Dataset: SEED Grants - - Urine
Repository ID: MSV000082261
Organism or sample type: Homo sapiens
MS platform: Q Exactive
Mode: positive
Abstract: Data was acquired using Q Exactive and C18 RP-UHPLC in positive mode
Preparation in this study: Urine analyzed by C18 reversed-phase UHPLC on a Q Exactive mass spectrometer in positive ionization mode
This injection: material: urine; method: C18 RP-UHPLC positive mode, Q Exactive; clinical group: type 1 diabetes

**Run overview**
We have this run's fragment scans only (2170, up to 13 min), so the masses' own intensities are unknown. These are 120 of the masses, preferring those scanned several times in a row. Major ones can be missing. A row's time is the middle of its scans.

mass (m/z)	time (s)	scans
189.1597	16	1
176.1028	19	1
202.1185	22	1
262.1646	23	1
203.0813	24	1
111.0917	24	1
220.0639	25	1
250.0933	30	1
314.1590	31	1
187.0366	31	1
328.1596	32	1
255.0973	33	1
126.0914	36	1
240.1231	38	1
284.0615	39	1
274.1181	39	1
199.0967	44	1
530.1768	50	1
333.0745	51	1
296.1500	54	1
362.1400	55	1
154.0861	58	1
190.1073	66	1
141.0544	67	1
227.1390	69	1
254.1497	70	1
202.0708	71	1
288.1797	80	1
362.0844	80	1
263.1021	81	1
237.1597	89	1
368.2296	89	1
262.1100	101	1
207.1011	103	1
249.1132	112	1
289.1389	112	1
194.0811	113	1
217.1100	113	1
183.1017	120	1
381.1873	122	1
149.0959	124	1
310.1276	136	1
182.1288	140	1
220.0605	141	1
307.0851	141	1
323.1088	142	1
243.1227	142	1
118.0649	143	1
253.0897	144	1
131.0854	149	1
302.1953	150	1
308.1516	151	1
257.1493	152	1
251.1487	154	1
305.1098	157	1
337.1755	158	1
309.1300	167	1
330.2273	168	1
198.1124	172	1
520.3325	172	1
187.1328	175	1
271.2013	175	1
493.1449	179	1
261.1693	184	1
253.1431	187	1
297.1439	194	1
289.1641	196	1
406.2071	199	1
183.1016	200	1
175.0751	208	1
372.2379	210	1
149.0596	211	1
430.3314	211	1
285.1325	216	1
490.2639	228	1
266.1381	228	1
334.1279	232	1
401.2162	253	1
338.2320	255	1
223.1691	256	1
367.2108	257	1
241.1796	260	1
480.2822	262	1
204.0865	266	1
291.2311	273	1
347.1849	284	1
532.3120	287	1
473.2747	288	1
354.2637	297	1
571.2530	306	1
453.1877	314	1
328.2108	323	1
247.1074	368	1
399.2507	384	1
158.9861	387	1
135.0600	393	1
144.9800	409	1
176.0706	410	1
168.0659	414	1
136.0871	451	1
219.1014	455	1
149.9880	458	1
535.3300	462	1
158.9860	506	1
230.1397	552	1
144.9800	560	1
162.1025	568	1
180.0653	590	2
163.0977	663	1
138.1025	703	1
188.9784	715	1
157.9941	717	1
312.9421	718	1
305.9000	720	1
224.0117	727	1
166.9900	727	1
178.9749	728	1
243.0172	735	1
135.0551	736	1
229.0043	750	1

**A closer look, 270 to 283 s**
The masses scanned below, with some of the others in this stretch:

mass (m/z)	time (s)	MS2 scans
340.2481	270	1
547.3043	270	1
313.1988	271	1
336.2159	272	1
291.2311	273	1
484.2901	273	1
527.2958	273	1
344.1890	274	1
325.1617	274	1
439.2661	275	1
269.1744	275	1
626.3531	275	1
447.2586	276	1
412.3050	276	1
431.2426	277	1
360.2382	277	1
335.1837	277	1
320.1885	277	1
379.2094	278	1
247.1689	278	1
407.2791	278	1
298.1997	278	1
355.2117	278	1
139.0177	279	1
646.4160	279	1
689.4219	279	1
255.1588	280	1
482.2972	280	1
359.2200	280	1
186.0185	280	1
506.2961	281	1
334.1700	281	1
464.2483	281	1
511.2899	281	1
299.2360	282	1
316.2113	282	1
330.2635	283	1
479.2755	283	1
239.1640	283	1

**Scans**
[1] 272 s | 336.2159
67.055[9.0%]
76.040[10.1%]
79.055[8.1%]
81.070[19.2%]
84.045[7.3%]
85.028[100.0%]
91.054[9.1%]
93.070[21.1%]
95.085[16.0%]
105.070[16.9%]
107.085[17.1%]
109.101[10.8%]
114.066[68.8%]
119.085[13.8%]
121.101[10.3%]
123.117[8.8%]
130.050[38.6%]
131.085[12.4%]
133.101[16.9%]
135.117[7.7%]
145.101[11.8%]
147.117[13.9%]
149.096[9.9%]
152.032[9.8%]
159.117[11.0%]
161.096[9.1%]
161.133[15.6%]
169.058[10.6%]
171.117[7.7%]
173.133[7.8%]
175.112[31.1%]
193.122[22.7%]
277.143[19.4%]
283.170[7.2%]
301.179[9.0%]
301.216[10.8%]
Composition C19H30NO4+; not identified further. This scan alone may not settle the call. Estimated probability 0.94.
Peaks: 301.179 C19H25O3+; 283.170 C19H23O2+; 277.143 C16H21O4+; 193.122 C12H17O2+; 175.112 C12H15O+; 173.133 C13H17+; 171.117 C13H15+; 161.133 C12H17+; 161.096 C11H13O+; 159.117 C12H15+; 149.096 C10H13O+; 147.117 C11H15+; 145.101 C11H13+; 135.117 C10H15+; 133.101 C10H13+; 131.085 C10H11+; 130.050 C5H8NO3+; 123.117 C9H15+; 121.101 C9H13+; 119.085 C9H11+; 109.101 C8H13+; 107.085 C8H11+; 105.070 C8H9+; 95.085 C7H11+; 93.070 C7H9+; 91.054 C7H7+; 85.028 C4H5O2+; 84.045 C4H6NO+; 81.070 C6H9+; 79.055 C6H7+; 76.040 C2H6NO2+; 67.055 C5H7+

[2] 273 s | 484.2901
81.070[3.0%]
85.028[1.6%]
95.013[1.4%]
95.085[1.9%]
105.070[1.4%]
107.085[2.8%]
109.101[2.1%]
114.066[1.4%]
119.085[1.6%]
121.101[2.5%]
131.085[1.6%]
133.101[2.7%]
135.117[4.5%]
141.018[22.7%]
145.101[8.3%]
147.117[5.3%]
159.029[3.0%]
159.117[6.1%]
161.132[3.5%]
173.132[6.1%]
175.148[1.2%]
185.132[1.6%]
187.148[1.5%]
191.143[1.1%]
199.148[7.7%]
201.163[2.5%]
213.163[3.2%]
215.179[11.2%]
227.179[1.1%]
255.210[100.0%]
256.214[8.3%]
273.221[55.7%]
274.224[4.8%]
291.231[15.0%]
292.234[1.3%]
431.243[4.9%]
Likely Androsterone glucuronide, CC12CCC3C(CCC4CC(OC5OC(C(=O)O)C(O)C(O)C5O)CCC43C)C1CCC2=O or a close isomer (C25H38O8, [M+NH4]+). Estimated probability 0.75. Class: Steroids and steroid derivatives.
Peaks: 431.243 C25H35O6+; 291.231 C19H31O2+; 273.221 C19H29O+; 255.210 C19H27+; 215.179 C16H23+; 199.148 C15H19+; 173.132 C13H17+; 159.117 C12H15+; 147.117 C11H15+; 145.101 C11H13+; 141.018 C6H5O4+; 135.117 C10H15+

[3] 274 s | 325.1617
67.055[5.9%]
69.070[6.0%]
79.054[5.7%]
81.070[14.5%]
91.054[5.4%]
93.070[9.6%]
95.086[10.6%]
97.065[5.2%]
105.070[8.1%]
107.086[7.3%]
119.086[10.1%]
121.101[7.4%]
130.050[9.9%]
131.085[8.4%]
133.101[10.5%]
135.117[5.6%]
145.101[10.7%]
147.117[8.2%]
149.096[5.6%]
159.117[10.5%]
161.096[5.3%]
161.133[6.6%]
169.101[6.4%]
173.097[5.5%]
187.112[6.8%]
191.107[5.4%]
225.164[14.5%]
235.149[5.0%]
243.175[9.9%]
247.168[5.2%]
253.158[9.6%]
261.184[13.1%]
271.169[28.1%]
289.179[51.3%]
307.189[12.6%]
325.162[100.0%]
C15H26NaO6+; most likely C15H26O6 as [M+Na]+. No structure assigned. Another ion of the same compound would help confirm this. Estimated probability 0.91.
Peaks: 325.162 precursor; 247.168 C14H24NaO2+; 191.107 C12H15O2+; 187.112 C13H15O+; 173.097 C12H13O+; 169.101 C13H13+; 161.133 C12H17+; 161.096 C11H13O+; 159.117 C12H15+; 149.096 C10H13O+; 147.117 C11H15+; 145.101 C11H13+; 135.117 C10H15+; 133.101 C10H13+; 131.085 C10H11+; 121.101 C9H13+; 119.086 C9H11+; 107.086 C8H11+; 105.070 C8H9+; 97.065 C6H9O+; 95.086 C7H11+; 93.070 C7H9+; 91.054 C7H7+; 81.070 C6H9+; 79.054 C6H7+; 69.070 C5H9+; 67.055 C5H7+

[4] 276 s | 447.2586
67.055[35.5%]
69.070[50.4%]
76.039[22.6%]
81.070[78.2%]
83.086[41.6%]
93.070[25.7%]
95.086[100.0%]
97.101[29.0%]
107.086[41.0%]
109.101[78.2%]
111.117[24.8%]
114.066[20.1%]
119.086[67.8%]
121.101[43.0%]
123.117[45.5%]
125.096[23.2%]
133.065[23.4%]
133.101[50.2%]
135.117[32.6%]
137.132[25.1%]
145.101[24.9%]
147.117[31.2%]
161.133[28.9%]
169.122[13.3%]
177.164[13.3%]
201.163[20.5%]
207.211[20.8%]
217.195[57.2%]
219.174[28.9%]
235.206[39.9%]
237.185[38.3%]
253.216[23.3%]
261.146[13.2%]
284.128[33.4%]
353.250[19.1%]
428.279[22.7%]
Ion formula probably C22H39O9+. Estimated probability 0.86.
Peaks: 253.216 C16H29O2+; 237.185 C15H25O2+; 235.206 C16H27O+; 219.174 C15H23O+; 217.195 C16H25+; 207.211 C15H27+; 201.163 C15H21+; 177.164 C13H21+; 169.122 C10H17O2+; 161.133 C12H17+; 147.117 C11H15+; 145.101 C11H13+; 137.132 C10H17+; 135.117 C10H15+; 133.101 C10H13+; 133.065 C9H9O+; 125.096 C8H13O+; 123.117 C9H15+; 121.101 C9H13+; 119.086 C9H11+; 111.117 C8H15+; 109.101 C8H13+; 107.086 C8H11+; 97.101 C7H13+; 95.086 C7H11+; 93.070 C7H9+; 83.086 C6H11+; 81.070 C6H9+; 69.070 C5H9+; 67.055 C5H7+

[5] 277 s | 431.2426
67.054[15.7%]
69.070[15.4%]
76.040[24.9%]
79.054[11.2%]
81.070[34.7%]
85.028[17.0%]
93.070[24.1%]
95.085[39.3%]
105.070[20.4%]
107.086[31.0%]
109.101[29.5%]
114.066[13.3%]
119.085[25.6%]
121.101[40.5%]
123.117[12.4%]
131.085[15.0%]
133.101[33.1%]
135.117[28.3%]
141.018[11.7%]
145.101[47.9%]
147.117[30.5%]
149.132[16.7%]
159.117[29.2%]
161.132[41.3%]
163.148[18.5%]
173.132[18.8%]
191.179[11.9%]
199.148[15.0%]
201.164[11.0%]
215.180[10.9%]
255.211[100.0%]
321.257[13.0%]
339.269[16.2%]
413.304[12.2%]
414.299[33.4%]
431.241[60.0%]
Appears at about the same time as scan 2, and the two masses fit one molecule, C25H38O8, as [M+NH4]+ there and [M+H-2H2O]+ here. [M+H-2H2O]+ of C25H38O8; a weak lead is Androsterone glucuronide, CC12CCC3C(CCC4CC(OC5OC(C(=O)O)C(O)C(O)C5O)CCC43C)C1CCC2=O or something close to it. Estimated probability 0.69. Class: Steroids and steroid derivatives.
Chance of each structure for C25H38O8 [M+H-2H2O]+: Androsterone glucuronide, CC12CCC3C(CCC4CC(OC5OC(C(=O)O)C(O)C(O)C5O)CCC43C)C1CCC2=O 0.25; CC12CCC3C(CCC4CC(OC(=O)C(O)C(O)C(O)C(O)C=O)CCC43C)C1CCC2=O 0.08; not listed 0.67
Peaks: 431.241 precursor; 255.211 C19H27+; 215.180 C16H23+; 201.164 C15H21+; 199.148 C15H19+; 191.179 C14H23+; 173.132 C13H17+; 163.148 C12H19+; 161.132 C12H17+; 159.117 C12H15+; 149.132 C11H17+; 147.117 C11H15+; 145.101 C11H13+; 141.018 C6H5O4+; 135.117 C10H15+; 133.101 C10H13+; 131.085 C10H11+; 123.117 C9H15+; 121.101 C9H13+; 119.085 C9H11+; 109.101 C8H13+; 107.086 C8H11+; 105.070 C8H9+; 95.085 C7H11+; 93.070 C7H9+; 85.028 C4H5O2+; 81.070 C6H9+; 79.054 C6H7+; 69.070 C5H9+; 67.054 C5H7+

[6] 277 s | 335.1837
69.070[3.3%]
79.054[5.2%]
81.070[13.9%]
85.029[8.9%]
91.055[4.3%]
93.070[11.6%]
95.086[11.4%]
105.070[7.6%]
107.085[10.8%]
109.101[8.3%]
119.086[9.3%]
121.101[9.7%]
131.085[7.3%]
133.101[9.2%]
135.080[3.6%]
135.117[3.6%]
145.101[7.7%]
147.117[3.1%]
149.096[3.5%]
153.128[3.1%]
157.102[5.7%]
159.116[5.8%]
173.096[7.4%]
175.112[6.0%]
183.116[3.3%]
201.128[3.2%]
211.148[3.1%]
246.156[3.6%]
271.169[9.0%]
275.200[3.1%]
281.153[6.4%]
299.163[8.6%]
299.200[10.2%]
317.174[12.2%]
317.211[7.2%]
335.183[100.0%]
Precursor loses H2O to 317.174, 2 H2O to 299.163, 3 H2O to 281.153, CH2O2 + H2O to 271.169. Ranked ion formulas (unconfirmed): C19H27O5+, score 0.86. If C19H27O5+: fragments: 317.174 C19H25O4+, 299.163 C19H23O3+, 281.153 C19H21O2+, 271.169 C18H23O2+, 211.148 C16H19+, 201.128 C14H17O+, 183.116 C14H15+, 175.112 C12H15O+, 173.096 C12H13O+, 159.116 C12H15+, 157.102 C12H13+, 153.128 C10H17O+, 149.096 C10H13O+, 147.117 C11H15+, 145.101 C11H13+, 135.117 C10H15+, 135.080 C9H11O+, 133.101 C10H13+, 131.085 C10H11+, 121.101 C9H13+, 119.086 C9H11+, 109.101 C8H13+, 107.085 C8H11+, 105.070 C8H9+, 95.086 C7H11+, 93.070 C7H9+, 91.055 C7H7+, 85.029 C4H5O2+, 81.070 C6H9+, 79.054 C6H7+, 69.070 C5H9+. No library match. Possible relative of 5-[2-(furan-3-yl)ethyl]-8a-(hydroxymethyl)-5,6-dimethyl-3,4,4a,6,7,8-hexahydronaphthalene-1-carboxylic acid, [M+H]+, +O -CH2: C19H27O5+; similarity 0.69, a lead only.

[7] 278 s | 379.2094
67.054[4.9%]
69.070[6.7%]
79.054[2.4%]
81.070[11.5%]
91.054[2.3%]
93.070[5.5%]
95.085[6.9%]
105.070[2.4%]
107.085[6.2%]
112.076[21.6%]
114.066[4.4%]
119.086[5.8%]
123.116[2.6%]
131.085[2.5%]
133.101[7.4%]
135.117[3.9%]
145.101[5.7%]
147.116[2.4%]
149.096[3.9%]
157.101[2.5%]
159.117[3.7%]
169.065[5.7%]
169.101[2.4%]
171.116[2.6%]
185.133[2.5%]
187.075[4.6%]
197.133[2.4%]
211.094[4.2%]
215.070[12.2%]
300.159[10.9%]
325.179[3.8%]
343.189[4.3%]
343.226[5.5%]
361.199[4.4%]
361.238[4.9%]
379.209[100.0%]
Precursor loses H2O to 361.199, 2 H2O to 343.189, 3 H2O to 325.179. Small ions: 171.116 C13H15+, 169.101 C13H13+, 159.117 C12H15+, 157.101 C12H13+, 147.116 C11H15+, 145.101 C11H13+, 135.117 C10H15+, 133.101 C10H13+, 131.085 C10H11+, 123.116 C9H15+, 119.086 C9H11+, 114.066 C4H8N3O+, 112.076 C6H10NO+, 107.085 C8H11+, 105.070 C8H9+, 95.085 C7H11+, 93.070 C7H9+, 91.054 C7H7+, 81.070 C6H9+, 79.054 C6H7+, 69.070 C5H9+, 67.054 C5H7+. Ranked ion formulas (unconfirmed): C17H27N6O4+, score 0.10. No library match.

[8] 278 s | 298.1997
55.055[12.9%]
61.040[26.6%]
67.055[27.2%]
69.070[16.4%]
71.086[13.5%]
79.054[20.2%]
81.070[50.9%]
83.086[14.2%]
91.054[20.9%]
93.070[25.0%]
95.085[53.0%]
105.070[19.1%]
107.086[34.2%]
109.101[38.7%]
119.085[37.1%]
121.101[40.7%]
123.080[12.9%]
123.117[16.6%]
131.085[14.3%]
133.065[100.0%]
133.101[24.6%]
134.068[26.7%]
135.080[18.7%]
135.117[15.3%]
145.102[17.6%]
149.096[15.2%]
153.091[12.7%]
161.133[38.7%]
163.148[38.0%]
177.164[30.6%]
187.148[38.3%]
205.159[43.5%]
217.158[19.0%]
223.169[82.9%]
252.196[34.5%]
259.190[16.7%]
Ranked ion formulas (unconfirmed): C16H28NO4+, score 0.68. If right, neutral C16H27NO4, [M+H]+. If C16H28NO4+: assigned product ions: 259.190 C14H27O4+, 252.196 C15H26NO2+, 223.169 C14H23O2+, 217.158 C15H21O+, 205.159 C14H21O+, 187.148 C14H19+, 177.164 C13H21+, 163.148 C12H19+, 161.133 C12H17+, 153.091 C9H13O2+, 149.096 C10H13O+, 145.102 C11H13+, 135.117 C10H15+, 135.080 C9H11O+, 133.101 C10H13+, 133.065 C9H9O+, 131.085 C10H11+, 123.117 C9H15+, 123.080 C8H11O+, 121.101 C9H13+, 119.085 C9H11+, 109.101 C8H13+, 107.086 C8H11+, 105.070 C8H9+, 95.085 C7H11+, 93.070 C7H9+, 91.054 C7H7+, 83.086 C6H11+, 81.070 C6H9+, 79.054 C6H7+, 71.086 C5H11+, 69.070 C5H9+, 67.055 C5H7+, 55.055 C4H7+. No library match. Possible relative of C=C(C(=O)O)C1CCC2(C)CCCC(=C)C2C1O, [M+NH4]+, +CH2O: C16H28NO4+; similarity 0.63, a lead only.

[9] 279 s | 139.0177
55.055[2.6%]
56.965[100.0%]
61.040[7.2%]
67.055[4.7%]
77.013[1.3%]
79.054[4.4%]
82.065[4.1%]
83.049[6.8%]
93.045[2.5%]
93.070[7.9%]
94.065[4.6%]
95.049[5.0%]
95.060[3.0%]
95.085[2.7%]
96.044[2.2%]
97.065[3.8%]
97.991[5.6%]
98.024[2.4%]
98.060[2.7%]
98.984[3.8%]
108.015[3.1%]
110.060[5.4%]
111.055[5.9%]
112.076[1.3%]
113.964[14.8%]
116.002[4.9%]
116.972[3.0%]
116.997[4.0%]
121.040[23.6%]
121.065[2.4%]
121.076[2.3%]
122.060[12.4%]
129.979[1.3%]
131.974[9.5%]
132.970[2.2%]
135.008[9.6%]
Probably not a sample metabolite as such: calcium adduct ion, CaC4H7N2O+. This scan alone may not settle the call. Estimated probability 0.90.

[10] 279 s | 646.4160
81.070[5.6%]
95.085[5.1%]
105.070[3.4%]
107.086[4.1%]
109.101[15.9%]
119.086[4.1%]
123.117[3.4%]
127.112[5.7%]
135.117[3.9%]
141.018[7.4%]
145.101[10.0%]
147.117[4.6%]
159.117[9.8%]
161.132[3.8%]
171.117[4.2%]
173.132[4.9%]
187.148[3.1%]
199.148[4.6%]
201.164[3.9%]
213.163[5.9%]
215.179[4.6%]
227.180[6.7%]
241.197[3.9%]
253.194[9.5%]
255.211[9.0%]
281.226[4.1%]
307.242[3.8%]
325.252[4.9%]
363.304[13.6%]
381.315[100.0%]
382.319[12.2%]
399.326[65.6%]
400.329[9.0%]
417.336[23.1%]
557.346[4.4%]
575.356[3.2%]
C33H60NO11+; most likely C33H56O11 as [M+NH4]+. No structure assigned.

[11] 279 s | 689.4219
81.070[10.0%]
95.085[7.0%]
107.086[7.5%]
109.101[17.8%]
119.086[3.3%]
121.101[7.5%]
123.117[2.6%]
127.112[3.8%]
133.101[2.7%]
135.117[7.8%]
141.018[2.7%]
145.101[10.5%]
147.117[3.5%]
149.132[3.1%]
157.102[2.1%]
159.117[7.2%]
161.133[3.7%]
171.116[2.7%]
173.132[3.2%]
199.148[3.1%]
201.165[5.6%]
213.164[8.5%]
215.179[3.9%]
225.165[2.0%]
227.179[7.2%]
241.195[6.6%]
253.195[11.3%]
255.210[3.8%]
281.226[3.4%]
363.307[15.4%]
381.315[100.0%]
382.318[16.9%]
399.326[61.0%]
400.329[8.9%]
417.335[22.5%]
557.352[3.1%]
Small ions: 159.117 C12H15+, 145.101 C11H13+, 135.117 C10H15+, 121.101 C9H13+, 109.101 C8H13+, 107.086 C8H11+, 95.085 C7H11+, 81.070 C6H9+. No formula scored well. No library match.

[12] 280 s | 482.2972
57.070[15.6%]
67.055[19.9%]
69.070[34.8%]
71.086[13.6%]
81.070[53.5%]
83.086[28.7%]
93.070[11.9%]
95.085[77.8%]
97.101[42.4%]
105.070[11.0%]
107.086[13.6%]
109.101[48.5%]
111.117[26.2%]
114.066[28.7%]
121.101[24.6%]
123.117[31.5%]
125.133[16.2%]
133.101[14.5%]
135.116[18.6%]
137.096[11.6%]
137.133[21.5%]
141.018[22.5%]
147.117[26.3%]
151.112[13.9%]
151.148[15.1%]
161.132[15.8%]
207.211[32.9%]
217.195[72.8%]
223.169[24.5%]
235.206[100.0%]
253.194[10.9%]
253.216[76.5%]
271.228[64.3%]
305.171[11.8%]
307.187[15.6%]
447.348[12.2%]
C22H44NO10+; most likely C22H40O10 as [M+NH4]+. No structure assigned. Estimated probability 0.81. Class: Fatty Acyls.
Peaks: 271.228 C16H31O3+; 253.216 C16H29O2+; 253.194 C19H25+; 235.206 C16H27O+; 223.169 C14H23O2+; 217.195 C16H25+; 207.211 C15H27+; 161.132 C12H17+; 151.148 C11H19+; 151.112 C10H15O+; 147.117 C11H15+; 141.018 C6H5O4+; 137.133 C10H17+; 137.096 C9H13O+; 135.116 C10H15+; 133.101 C10H13+; 125.133 C9H17+; 123.117 C9H15+; 121.101 C9H13+; 111.117 C8H15+; 109.101 C8H13+; 107.086 C8H11+; 105.070 C8H9+; 97.101 C7H13+; 95.085 C7H11+; 93.070 C7H9+; 83.086 C6H11+; 81.070 C6H9+; 71.086 C5H11+; 69.070 C5H9+; 67.055 C5H7+; 57.070 C4H9+

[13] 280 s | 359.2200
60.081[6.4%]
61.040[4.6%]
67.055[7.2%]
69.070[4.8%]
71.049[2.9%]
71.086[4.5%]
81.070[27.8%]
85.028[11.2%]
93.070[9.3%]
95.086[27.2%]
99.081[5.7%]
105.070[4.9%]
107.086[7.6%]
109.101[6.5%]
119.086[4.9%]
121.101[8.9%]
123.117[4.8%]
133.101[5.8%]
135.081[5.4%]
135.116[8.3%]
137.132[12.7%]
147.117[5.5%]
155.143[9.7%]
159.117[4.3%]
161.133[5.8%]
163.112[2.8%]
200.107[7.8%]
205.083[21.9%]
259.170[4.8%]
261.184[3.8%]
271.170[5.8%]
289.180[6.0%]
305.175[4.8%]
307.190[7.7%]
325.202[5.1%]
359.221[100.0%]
Small ions: 163.112 C11H15O+, 161.133 C12H17+, 159.117 C12H15+, 155.143 C10H19O+, 147.117 C11H15+, 137.132 C10H17+, 135.116 C10H15+, 135.081 C9H11O+, 133.101 C10H13+, 123.117 C9H15+, 121.101 C9H13+, 119.086 C9H11+, 109.101 C8H13+, 107.086 C8H11+, 105.070 C8H9+, 99.081 C6H11O+, 95.086 C7H11+, 93.070 C7H9+, 85.028 C4H5O2+, 81.070 C6H9+, 71.086 C5H11+, 71.049 C4H7O+, 69.070 C5H9+, 67.055 C5H7+, 60.081 C3H10N+. No formula scored well. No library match.

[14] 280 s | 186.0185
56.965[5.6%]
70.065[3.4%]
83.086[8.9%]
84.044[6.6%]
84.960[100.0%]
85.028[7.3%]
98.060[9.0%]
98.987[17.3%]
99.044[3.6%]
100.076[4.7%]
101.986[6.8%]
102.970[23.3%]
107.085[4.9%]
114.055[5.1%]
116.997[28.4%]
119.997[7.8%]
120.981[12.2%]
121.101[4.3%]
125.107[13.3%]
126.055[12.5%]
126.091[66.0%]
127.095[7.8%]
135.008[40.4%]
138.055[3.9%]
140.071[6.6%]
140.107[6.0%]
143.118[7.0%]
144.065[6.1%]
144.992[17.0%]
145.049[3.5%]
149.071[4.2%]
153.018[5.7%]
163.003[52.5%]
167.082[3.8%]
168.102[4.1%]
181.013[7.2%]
No formula scored well. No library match.

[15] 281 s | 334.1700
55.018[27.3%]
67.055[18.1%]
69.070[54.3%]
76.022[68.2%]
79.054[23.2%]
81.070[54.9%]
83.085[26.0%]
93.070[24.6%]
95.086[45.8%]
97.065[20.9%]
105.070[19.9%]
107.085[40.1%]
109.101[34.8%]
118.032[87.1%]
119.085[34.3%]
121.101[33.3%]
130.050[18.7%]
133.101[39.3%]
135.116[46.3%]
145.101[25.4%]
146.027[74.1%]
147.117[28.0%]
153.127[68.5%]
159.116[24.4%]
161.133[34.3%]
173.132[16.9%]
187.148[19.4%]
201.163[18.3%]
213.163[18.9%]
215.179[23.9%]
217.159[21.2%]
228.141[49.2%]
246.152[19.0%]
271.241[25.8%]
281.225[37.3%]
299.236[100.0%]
C15H28NO5S+; most likely C15H27NO5S as [M+H]+. No structure assigned. Estimated probability 0.82. Class: Carboxylic acids and derivatives. This scan alone may not settle the call.
Chance of each structure for C15H27NO5S [M+H]+: CCCCCCCC(CC(=O)O)SCC(NC(C)=O)C(=O)O (in silico) 0.09; CCCCCCCC(O)CC(=O)SCC(NC(C)=O)C(=O)O (in silico) 0.03; not listed 0.88
Peaks: 246.152 C12H24NO2S+; 228.141 C12H22NOS+; 187.148 C14H19+; 173.132 C13H17+; 161.133 C12H17+; 159.116 C12H15+; 153.127 C10H17O+; 147.117 C11H15+; 146.027 C5H8NO2S+; 145.101 C11H13+; 135.116 C10H15+; 133.101 C10H13+; 130.050 C5H8NO3+; 121.101 C9H13+; 119.085 C9H11+; 118.032 C4H8NOS+; 109.101 C8H13+; 107.085 C8H11+; 105.070 C8H9+; 97.065 C6H9O+; 95.086 C7H11+; 93.070 C7H9+; 83.085 C6H11+; 81.070 C6H9+; 79.054 C6H7+; 76.022 C2H6NS+; 69.070 C5H9+; 67.055 C5H7+; 55.018 C3H3O+

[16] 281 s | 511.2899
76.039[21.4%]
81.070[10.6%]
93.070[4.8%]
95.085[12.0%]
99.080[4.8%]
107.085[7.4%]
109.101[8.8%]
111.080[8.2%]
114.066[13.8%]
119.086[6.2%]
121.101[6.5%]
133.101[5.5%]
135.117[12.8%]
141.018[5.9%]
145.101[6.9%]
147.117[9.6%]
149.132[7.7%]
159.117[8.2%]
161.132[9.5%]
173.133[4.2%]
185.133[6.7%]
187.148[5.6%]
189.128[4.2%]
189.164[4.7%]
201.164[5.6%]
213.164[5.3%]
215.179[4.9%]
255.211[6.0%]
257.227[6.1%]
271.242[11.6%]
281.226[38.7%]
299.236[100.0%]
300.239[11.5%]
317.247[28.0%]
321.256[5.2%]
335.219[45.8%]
C27H43O9+; most likely C27H42O9 as [M+H]+. No structure assigned. Estimated probability 0.90. Class: Steroids and steroid derivatives.
Peaks: 317.247 C21H33O2+; 299.236 C21H31O+; 281.226 C21H29+; 271.242 C20H31+; 257.227 C19H29+; 255.211 C19H27+; 215.179 C16H23+; 213.164 C16H21+; 201.164 C15H21+; 189.164 C14H21+; 189.128 C13H17O+; 187.148 C14H19+; 185.133 C14H17+; 173.133 C13H17+; 161.132 C12H17+; 159.117 C12H15+; 149.132 C11H17+; 147.117 C11H15+; 145.101 C11H13+; 141.018 C6H5O4+; 135.117 C10H15+; 133.101 C10H13+; 121.101 C9H13+; 119.086 C9H11+; 111.080 C7H11O+; 109.101 C8H13+; 107.085 C8H11+; 99.080 C6H11O+; 95.085 C7H11+; 93.070 C7H9+; 81.070 C6H9+

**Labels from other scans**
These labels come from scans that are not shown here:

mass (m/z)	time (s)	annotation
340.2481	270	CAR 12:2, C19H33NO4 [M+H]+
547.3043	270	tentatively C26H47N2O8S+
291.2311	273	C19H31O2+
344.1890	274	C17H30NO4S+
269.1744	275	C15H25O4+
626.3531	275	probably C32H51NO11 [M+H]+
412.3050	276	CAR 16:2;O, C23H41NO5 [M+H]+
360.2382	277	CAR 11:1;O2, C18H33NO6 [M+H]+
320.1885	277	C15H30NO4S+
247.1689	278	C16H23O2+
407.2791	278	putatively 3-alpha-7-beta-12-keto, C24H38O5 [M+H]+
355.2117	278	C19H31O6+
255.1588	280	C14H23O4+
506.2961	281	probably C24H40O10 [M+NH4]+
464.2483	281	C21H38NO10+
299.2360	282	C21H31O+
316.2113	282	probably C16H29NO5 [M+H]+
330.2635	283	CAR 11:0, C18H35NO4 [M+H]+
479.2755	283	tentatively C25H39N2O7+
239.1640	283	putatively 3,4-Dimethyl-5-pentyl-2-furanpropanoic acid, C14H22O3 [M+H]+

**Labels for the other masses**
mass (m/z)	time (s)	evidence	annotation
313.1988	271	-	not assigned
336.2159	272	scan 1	probably C19H30NO4+
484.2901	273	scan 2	likely Androsterone glucuronide or an isomer, C25H38O8 [M+NH4]+
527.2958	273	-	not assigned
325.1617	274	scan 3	probably C15H26O6 [M+Na]+
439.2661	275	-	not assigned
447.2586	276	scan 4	tentatively C22H39O9+
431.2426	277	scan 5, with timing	probably [M+H-2H2O]+ of the molecule that gives 484.2901 (likely Androsterone glucuronide or an isomer)
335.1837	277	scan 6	not assigned
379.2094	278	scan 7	not assigned
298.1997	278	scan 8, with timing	probably [M+H-H2O]+ of the molecule that gives 316.2113 (C16H29NO5)
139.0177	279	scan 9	probably a calcium adduct ion
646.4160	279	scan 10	probably C33H56O11 [M+NH4]+
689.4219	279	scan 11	not assigned
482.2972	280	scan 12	probably C22H40O10 [M+NH4]+
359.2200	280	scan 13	not assigned
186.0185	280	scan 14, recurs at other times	not assigned (perhaps background, or a peak's tail)
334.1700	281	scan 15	probably C15H27NO5S [M+H]+
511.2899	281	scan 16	probably C27H42O9 [M+H]+

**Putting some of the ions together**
- At 273 s, 2 masses probably come from one molecule, likely Androsterone glucuronide or an isomer (C25H38O8): 484.2901 [M+NH4]+ and 431.2426 [M+H-2H2O]+.
- At 282 s, 2 masses probably come from one molecule, C16H29NO5: 316.2113 [M+H]+ and 298.1997 [M+H-H2O]+.